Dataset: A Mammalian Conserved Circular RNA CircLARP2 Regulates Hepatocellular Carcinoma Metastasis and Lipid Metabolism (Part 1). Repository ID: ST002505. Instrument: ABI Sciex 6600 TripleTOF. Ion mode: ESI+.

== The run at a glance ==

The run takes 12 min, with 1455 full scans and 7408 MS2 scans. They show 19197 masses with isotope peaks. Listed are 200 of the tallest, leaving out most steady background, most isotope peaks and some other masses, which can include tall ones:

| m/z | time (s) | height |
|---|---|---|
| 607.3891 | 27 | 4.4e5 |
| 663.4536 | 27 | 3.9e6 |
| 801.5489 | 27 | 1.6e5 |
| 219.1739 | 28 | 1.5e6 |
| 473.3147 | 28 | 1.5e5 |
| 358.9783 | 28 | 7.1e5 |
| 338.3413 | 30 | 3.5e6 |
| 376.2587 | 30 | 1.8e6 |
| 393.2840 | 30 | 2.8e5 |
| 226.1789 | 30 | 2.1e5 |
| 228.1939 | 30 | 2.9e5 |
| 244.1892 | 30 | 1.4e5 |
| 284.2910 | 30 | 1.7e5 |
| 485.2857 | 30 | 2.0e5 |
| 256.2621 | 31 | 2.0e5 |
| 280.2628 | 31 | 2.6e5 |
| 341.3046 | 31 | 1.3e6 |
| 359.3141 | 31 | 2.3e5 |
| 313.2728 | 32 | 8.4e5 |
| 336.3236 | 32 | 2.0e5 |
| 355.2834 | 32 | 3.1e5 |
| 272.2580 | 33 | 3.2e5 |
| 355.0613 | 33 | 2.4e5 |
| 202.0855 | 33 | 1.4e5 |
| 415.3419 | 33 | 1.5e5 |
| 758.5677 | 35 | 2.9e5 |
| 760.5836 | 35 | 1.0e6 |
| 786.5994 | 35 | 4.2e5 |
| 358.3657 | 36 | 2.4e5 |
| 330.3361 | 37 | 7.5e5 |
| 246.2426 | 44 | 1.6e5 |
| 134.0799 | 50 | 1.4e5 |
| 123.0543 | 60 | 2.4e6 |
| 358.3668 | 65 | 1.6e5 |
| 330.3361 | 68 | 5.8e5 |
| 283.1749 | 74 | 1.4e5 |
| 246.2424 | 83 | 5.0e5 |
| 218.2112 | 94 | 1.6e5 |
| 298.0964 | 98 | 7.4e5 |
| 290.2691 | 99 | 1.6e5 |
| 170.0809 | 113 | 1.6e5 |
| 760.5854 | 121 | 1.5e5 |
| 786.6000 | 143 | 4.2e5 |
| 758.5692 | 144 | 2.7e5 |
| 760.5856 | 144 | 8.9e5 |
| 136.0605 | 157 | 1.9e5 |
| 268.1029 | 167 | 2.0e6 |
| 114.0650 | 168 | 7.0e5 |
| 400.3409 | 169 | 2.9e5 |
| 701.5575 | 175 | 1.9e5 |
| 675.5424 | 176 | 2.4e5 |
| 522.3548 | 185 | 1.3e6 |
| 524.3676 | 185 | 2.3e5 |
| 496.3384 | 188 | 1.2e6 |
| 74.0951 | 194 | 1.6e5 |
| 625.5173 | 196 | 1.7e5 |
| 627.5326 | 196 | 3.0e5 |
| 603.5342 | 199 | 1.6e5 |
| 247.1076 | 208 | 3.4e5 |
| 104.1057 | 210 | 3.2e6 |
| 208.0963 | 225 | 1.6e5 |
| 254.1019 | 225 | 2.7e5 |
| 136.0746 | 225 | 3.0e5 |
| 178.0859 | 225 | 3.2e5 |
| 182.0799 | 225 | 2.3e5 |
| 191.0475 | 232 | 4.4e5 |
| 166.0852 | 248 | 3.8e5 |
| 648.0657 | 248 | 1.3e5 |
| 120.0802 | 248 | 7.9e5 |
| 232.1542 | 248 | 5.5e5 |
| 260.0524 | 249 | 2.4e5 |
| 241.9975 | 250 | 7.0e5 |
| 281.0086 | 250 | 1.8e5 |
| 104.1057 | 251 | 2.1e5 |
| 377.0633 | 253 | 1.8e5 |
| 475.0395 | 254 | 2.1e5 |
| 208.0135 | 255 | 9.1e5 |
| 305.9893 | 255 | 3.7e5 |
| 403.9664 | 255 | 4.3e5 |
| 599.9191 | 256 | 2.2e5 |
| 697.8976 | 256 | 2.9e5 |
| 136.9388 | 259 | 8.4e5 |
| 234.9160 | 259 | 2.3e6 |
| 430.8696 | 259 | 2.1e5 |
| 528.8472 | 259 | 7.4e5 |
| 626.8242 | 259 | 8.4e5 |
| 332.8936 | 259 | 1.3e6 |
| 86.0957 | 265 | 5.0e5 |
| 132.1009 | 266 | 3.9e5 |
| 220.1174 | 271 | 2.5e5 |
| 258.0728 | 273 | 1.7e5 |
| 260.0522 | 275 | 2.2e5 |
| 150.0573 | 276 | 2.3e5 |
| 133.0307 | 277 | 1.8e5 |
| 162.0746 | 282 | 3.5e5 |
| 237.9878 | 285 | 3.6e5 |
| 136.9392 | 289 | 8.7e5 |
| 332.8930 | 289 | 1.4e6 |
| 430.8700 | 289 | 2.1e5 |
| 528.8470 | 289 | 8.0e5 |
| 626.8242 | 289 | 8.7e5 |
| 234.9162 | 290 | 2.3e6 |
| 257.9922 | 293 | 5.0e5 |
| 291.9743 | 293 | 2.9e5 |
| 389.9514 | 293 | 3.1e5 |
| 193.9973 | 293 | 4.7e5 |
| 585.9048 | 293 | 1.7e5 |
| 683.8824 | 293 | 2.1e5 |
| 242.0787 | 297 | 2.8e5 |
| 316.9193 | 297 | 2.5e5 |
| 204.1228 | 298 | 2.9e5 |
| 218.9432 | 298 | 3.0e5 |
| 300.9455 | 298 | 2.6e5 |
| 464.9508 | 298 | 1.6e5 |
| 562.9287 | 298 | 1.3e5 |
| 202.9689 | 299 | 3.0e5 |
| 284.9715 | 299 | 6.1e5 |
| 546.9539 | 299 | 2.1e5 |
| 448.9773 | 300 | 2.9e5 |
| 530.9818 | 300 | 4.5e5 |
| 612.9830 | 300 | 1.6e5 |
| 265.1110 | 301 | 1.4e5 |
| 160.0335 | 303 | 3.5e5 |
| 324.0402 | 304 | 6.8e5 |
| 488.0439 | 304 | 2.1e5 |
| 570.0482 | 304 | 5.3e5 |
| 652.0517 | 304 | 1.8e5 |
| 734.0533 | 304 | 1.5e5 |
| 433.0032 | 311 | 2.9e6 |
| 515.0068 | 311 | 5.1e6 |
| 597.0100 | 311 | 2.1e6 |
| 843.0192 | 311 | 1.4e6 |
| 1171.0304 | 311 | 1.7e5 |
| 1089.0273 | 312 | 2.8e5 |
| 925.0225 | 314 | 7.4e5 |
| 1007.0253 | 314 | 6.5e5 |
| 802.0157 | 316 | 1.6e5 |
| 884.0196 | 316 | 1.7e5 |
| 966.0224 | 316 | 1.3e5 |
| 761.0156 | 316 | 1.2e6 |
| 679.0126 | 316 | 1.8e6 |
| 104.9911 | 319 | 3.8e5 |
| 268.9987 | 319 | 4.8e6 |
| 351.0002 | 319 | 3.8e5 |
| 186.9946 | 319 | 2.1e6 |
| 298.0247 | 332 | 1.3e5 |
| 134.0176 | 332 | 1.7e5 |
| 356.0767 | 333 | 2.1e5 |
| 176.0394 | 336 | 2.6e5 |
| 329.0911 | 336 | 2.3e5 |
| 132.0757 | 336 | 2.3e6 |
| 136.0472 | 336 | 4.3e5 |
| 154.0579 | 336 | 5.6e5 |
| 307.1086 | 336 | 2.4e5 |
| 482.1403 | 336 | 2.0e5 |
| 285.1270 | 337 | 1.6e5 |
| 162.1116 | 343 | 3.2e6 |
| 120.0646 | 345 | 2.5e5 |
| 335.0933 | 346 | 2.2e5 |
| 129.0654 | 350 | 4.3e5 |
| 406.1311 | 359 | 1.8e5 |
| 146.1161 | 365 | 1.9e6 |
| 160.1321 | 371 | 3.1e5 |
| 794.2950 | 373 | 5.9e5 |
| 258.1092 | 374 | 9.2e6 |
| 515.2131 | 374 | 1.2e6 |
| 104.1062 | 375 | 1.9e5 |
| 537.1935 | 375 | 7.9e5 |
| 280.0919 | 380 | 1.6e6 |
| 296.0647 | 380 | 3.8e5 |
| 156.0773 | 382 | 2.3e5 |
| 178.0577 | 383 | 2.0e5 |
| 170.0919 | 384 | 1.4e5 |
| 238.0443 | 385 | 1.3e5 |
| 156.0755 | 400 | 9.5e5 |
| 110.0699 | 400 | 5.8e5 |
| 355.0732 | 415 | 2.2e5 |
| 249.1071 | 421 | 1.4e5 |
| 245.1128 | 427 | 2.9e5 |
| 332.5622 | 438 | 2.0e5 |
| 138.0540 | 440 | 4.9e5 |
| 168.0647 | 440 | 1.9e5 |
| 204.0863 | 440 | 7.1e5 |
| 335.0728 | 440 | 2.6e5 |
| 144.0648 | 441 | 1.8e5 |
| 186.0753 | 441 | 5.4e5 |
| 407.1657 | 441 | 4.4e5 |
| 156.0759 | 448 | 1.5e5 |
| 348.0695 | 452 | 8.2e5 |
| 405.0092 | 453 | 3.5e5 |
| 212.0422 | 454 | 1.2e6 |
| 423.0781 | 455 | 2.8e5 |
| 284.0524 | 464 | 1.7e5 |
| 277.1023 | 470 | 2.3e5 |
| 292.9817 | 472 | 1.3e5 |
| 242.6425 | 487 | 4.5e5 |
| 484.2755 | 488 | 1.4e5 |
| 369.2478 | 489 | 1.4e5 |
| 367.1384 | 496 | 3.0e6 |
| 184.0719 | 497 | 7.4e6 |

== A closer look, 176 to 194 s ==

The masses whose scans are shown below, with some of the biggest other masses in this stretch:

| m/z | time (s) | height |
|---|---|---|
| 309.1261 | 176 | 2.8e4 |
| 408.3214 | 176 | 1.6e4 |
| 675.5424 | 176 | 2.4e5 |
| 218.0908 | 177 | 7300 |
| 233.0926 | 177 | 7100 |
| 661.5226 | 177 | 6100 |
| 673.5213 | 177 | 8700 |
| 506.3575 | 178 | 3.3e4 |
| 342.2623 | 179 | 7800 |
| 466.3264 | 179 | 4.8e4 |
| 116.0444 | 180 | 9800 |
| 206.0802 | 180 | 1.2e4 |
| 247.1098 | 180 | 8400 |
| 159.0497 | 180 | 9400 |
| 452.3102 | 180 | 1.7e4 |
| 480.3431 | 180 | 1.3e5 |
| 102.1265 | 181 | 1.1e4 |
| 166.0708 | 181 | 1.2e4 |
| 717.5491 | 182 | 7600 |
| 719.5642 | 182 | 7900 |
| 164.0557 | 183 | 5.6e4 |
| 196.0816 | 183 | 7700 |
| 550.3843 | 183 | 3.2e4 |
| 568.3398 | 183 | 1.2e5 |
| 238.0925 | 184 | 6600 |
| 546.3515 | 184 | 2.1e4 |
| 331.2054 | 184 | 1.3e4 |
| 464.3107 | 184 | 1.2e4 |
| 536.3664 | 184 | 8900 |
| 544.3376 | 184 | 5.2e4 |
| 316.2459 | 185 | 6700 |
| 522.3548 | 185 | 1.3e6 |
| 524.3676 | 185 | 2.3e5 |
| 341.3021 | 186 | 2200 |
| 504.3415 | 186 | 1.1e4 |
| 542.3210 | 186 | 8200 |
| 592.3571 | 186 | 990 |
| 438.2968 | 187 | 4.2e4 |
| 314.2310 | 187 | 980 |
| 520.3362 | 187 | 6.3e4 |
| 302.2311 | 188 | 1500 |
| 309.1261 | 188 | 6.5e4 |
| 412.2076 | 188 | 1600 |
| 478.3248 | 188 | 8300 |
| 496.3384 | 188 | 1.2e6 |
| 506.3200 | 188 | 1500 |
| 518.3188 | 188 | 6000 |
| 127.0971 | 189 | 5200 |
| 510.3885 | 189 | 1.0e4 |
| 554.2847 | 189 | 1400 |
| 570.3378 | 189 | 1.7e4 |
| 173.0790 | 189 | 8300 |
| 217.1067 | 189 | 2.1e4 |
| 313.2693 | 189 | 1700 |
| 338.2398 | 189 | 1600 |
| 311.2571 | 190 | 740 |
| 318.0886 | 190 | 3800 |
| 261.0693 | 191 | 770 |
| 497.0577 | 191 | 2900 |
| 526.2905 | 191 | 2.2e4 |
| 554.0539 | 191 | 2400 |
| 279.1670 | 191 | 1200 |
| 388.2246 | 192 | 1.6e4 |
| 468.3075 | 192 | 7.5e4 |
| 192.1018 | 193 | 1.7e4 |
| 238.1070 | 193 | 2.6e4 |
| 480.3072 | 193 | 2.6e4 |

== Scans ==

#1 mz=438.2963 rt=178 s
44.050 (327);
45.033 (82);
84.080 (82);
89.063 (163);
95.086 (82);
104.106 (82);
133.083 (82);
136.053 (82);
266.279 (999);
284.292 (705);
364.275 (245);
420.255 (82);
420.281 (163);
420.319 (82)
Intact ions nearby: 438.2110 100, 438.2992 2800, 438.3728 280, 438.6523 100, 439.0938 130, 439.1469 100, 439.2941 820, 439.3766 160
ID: Composition C21H45NO6P+; not identified further.

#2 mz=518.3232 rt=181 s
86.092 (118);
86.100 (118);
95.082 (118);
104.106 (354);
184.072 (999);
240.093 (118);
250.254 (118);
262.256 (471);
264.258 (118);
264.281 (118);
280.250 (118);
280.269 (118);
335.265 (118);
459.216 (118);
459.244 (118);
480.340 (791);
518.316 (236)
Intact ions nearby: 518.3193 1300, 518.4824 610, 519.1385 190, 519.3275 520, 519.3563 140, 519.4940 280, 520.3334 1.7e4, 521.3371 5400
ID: Composition C24H50NNaO7P+; not identified further. This ion alone may not settle the call.

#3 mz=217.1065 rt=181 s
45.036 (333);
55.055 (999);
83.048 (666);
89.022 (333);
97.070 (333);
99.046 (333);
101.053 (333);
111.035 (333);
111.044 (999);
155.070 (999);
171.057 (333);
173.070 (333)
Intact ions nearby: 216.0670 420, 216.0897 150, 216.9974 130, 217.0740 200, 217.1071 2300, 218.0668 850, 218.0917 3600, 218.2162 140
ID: Tentative composition C10H17O5+.
Structure candidates for C10H16O5 [M+H]+, most likely first: Lactone G (AA-DEG), O=C1CCCCC(=O)OCCOCCO1, p=0.13; none of these, p=0.87
Peak formulas, by exact mass: 155.070: C8H11O3+; 111.044: C6H7O2+; 83.048: C5H7O+; 55.055: C4H7+

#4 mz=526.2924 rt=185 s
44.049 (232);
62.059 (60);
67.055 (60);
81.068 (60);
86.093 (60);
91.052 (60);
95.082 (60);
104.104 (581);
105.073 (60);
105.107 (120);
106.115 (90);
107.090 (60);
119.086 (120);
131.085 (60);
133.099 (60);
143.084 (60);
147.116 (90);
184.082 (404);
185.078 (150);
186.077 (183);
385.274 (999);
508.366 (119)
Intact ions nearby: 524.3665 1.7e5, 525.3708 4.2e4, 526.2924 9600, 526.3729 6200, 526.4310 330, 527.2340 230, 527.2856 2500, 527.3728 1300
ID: LPE 22:6, C27H44NO7P, [M+H]+; lysophosphatidylethanolamine by its class-specific fragments.
Peak formulas, by exact mass: 385.274: C25H37O3+; 147.116: C11H15+; 143.084: C11H11+; 131.085: C10H11+; 119.086: C9H11+; 67.055: C5H7+; 62.059: C2H8NO+; 44.049: C2H6N+

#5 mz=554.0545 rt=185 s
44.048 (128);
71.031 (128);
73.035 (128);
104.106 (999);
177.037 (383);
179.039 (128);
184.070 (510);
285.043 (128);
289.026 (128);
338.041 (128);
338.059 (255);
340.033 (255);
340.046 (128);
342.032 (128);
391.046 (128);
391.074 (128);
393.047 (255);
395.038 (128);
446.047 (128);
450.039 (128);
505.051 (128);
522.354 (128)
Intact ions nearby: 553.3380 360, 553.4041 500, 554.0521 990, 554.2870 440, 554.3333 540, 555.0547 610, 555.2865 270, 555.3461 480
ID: By mass alone: 104.106 C5H14NO+, 44.048 C2H6N+. The spectrum may be mixed.

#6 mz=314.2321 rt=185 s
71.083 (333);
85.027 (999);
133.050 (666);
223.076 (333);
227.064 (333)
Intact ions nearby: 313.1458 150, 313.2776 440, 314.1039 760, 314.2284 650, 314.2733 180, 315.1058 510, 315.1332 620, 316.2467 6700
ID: Tentative composition C17H32NO4+.
Peak formulas, by exact mass: 133.050: C5H9O4+; 85.027: C4H5O2+

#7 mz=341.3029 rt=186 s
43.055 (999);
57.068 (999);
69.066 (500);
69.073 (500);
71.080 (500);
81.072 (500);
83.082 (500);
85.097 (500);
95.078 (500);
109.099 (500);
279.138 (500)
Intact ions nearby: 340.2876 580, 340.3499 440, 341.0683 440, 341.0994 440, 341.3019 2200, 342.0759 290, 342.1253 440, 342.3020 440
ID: Tentative composition C21H41O3+. May be an in-source fragment. Much of the strong signal is not assigned to this ion.

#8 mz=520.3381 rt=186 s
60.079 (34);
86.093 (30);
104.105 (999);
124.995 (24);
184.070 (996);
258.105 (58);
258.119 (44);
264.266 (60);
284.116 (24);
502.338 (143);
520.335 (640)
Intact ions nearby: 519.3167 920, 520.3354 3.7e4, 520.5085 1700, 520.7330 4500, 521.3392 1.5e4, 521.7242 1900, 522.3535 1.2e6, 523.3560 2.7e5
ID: Likely formula C26H50NO7P ([M+H]+, ion C26H51NO7P+).

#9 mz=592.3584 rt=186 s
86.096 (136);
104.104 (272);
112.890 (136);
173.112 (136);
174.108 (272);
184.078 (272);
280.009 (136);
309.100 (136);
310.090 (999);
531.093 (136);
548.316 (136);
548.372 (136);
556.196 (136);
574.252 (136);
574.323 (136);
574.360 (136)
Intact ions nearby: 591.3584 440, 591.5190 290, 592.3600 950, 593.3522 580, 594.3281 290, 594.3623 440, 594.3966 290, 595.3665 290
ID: Precursor loses CO2 to 548.372. By mass alone: 86.096 C5H12N+.

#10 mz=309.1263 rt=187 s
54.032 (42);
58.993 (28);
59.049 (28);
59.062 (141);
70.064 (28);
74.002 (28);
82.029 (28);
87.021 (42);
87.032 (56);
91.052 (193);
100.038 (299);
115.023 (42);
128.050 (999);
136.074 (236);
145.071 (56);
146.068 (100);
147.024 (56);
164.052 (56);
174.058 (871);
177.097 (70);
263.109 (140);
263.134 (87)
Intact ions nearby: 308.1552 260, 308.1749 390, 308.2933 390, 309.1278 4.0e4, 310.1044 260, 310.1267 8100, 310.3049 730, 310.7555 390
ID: [M+H]+ of C15H20N2O3S, probably benzylpenilloic acid, CC1(C)SC(CNC(=O)Cc2ccccc2)NC1C(=O)O. Class: Carboxylic acids and derivatives.
Structure candidates for C15H20N2O3S [M+H]+, most likely first: benzylpenilloic acid, CC1(C)SC(CNC(=O)Cc2ccccc2)NC1C(=O)O, p=0.76; none of these, p=0.24
Peak formulas, by exact mass: 174.058: C7H12NO2S+; 164.052: C9H10NS+; 128.050: C9H6N+; 100.038: C4H6NO2+; 54.032: C3H4N+

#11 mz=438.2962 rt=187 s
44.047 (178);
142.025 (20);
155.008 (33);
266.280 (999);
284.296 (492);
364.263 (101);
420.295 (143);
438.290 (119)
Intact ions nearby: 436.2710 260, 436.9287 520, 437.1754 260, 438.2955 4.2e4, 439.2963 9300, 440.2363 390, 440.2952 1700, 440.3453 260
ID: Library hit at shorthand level: LPE O-16:1 | C21H44NO6P | [M+H]+. The chain is known only by its carbons and double bonds. Class: ether lysophosphatidylethanolamine.
Peak formulas, by exact mass: 284.296: C18H38NO+; 142.025: C2H9NO4P+

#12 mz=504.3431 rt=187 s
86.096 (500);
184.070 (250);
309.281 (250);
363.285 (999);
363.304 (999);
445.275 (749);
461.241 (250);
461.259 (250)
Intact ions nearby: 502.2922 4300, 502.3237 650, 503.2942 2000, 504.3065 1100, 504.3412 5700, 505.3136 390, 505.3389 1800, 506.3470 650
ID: Composition C26H51NO6P+; not identified further. This ion alone may not settle the call.

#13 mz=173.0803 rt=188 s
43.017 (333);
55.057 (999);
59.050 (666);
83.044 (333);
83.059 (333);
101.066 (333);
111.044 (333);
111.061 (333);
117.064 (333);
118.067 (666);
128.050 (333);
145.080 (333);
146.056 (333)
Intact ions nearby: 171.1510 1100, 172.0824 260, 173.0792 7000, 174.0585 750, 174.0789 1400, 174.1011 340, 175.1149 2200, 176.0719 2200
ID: Composition C8H13O4+; not identified further. A better scan would help confirm this. Much of the strong signal is not assigned to this ion.

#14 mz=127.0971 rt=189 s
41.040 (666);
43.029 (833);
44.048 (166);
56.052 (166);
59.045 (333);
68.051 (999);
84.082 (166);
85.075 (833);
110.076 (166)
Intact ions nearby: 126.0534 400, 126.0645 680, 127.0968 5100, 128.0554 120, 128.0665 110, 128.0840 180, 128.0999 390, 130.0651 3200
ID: Tentative composition C5H11N4+. This spectrum alone may not be enough to confirm it.
Structure candidates for C5H10N4 [M+H]+, most likely first: 2-(3-cyanopropyl)guanidine, N#CCCCN=C(N)N, p=0.27; none of these, p=0.73
Peak formulas, by exact mass: 85.075: C4H9N2+; 41.040: C3H5+

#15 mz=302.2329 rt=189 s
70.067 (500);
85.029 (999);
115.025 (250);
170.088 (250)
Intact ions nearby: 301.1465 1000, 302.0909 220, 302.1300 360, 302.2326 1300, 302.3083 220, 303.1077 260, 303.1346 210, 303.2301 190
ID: Tentatively the lipid CAR 9:0 (C16H31NO4, [M+H]+). A better scan would help confirm this.
Peak formulas, by exact mass: 85.029: C4H5O2+

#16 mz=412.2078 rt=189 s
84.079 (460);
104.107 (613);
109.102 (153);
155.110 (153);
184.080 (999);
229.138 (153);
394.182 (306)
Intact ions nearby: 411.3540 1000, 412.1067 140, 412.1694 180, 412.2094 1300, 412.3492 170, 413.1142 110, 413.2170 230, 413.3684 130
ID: Composition C17H35NO8P+; not identified further. A better scan would help confirm this.

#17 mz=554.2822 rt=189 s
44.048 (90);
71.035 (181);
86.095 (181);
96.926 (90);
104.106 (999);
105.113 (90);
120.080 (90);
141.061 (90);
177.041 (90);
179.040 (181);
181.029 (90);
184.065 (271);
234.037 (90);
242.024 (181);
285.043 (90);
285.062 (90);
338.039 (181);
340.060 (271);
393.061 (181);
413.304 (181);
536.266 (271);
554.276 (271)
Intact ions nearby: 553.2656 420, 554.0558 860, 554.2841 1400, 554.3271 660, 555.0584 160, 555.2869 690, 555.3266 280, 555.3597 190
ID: By mass alone: 105.113 C3H13N4+, 104.106 C5H14NO+. The spectrum may be mixed.

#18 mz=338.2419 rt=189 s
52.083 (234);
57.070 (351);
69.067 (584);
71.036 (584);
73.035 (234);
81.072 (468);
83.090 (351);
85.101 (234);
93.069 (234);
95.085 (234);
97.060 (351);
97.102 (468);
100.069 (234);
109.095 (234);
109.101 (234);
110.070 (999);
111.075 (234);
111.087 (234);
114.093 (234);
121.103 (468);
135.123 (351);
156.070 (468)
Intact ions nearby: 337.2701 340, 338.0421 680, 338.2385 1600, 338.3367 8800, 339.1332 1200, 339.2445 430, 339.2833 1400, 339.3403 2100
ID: By mass alone: 97.102 C7H13+, 85.101 C6H13+, 57.070 C4H9+. The spectrum may be mixed.

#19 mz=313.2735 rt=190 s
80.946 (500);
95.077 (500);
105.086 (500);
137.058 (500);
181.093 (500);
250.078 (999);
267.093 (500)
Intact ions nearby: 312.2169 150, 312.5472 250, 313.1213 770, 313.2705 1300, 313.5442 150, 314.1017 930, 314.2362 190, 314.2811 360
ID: Tentative composition C19H37O3+. A better scan would help confirm this. Much of the strong signal is not assigned to this ion.

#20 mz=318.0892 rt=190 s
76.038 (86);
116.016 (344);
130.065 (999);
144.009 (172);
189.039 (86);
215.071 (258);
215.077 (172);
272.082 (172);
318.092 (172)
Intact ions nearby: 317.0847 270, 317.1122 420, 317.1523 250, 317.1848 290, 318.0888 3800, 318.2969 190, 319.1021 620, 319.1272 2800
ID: By mass alone: 130.065 C9H8N+, 76.038 C2H6NO2+.

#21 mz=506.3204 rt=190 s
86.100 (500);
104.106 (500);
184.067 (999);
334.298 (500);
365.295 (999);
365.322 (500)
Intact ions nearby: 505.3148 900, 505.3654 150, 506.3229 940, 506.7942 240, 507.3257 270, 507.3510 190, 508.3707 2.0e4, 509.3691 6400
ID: Tentative composition C25H49NO7P+. A better scan would help confirm this. The spectrum may be mixed.
Peak formulas, by exact mass: 104.106: C5H14NO+

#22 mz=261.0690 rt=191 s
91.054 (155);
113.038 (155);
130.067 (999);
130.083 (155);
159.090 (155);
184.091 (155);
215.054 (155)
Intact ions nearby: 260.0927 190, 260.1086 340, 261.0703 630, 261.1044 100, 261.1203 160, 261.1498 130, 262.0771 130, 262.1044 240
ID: Tentative formulas, best first: C13H13N2O2S+, score 0.57. Top candidate: [M+H]+ of C13H12N2O2S. If C13H13N2O2S+: fragments: 159.090 C10H11N2+, 113.038 C9H5+, 91.054 C7H7+.

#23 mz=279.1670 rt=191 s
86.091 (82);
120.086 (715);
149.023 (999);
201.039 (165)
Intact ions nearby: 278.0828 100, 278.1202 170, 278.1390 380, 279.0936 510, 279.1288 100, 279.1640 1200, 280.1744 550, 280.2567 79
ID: Likely formula C15H22N2O3 ([M+H]+, ion C15H23N2O3+). Class: Carboxylic acids and derivatives. A better scan would help confirm this.
Peak formulas, by exact mass: 149.023: C8H5O3+

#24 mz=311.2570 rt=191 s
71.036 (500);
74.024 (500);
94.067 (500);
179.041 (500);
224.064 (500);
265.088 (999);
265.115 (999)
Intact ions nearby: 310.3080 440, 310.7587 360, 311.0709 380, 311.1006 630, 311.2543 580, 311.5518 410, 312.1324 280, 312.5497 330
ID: Composition C19H35O3+; not identified further. May be an in-source fragment. Much of the strong signal is not assigned to this ion. The spectrum may be mixed.

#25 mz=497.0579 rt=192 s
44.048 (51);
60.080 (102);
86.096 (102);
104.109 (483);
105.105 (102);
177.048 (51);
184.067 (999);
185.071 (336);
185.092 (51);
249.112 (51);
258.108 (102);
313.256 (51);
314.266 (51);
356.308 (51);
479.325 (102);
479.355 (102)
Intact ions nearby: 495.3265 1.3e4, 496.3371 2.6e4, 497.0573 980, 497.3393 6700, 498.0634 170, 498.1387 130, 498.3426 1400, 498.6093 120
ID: By mass alone: 86.096 C5H12N+, 60.080 C3H10N+. The spectrum may be mixed.

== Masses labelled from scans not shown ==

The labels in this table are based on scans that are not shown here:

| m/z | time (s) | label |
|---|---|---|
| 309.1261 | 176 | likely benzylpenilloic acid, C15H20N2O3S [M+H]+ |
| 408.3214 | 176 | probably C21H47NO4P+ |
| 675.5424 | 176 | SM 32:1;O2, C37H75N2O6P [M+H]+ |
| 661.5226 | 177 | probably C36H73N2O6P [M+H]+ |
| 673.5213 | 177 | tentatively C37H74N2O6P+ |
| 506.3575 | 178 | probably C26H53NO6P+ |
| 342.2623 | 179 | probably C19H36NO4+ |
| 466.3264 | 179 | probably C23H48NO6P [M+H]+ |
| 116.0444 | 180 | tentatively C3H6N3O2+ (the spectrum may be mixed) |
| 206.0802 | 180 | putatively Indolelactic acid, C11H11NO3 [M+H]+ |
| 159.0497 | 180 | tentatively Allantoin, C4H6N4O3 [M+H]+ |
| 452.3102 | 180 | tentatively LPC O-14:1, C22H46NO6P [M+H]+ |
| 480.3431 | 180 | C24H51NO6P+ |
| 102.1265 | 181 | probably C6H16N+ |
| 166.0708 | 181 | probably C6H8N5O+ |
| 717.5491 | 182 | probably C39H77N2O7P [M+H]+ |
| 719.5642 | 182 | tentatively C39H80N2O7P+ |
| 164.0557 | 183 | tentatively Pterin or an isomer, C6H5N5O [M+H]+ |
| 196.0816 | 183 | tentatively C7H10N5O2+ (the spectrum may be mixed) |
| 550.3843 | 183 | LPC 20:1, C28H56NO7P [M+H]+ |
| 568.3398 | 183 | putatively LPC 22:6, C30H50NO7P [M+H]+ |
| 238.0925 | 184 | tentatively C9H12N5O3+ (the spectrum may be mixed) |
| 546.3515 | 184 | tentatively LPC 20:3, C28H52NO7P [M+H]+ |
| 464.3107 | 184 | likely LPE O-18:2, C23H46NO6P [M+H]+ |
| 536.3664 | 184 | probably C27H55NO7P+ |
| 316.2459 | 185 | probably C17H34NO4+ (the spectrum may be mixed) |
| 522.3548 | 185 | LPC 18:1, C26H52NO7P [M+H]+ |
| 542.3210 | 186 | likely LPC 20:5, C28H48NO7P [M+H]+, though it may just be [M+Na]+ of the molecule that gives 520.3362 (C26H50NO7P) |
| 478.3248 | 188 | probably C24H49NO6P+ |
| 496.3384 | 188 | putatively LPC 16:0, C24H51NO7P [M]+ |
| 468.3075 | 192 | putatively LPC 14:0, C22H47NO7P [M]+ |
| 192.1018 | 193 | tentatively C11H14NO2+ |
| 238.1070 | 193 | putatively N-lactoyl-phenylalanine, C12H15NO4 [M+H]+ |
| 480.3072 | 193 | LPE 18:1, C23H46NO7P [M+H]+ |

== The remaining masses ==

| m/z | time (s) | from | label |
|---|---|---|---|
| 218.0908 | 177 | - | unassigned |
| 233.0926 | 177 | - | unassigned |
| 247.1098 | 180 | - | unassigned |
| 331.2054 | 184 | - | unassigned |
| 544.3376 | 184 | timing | probably [M+Na]+ of the molecule that gives 522.3548 (LPC 18:1) |
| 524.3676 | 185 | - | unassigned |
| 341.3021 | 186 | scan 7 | tentatively C21H41O3+ (the spectrum may be mixed) |
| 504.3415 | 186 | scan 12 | probably C26H51NO6P+ |
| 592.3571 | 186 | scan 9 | unassigned |
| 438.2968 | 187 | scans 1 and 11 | putatively LPE O-16:1, C21H44NO6P [M+H]+ |
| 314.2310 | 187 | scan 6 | tentatively C17H32NO4+ |
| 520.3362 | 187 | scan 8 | probably C26H50NO7P [M+H]+ |
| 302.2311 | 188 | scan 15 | tentatively CAR 9:0, C16H31NO4 [M+H]+ |
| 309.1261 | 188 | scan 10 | likely benzylpenilloic acid, C15H20N2O3S [M+H]+ |
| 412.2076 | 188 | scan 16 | probably C17H35NO8P+ |
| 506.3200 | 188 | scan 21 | tentatively C25H49NO7P+ (the spectrum may be mixed) |
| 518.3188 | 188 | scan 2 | probably C24H50NNaO7P+ |
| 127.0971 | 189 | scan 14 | tentatively C5H11N4+ |
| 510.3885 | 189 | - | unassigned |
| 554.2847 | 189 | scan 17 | unassigned |
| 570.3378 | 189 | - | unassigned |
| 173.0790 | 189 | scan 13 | probably C8H13O4+ (the spectrum may be mixed) |
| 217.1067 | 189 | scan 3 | tentatively C10H17O5+ |
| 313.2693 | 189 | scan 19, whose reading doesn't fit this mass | unassigned |
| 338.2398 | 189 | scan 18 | unassigned |
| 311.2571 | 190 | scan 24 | probably C19H35O3+ (the spectrum may be mixed) |
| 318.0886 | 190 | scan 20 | unassigned |
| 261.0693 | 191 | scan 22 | unassigned |
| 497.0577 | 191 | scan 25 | unassigned |
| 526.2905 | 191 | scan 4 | LPE 22:6, C27H44NO7P [M+H]+ |
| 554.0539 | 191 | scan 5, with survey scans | probably an isotope peak of 552.0559 |
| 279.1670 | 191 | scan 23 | probably C15H22N2O3 [M+H]+ |
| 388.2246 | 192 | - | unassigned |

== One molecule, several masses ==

- At 185 s, 2 masses probably come from one molecule, LPC 18:1 (C26H52NO7P): 522.3548 [M+H]+ and 544.3376 [M+Na]+.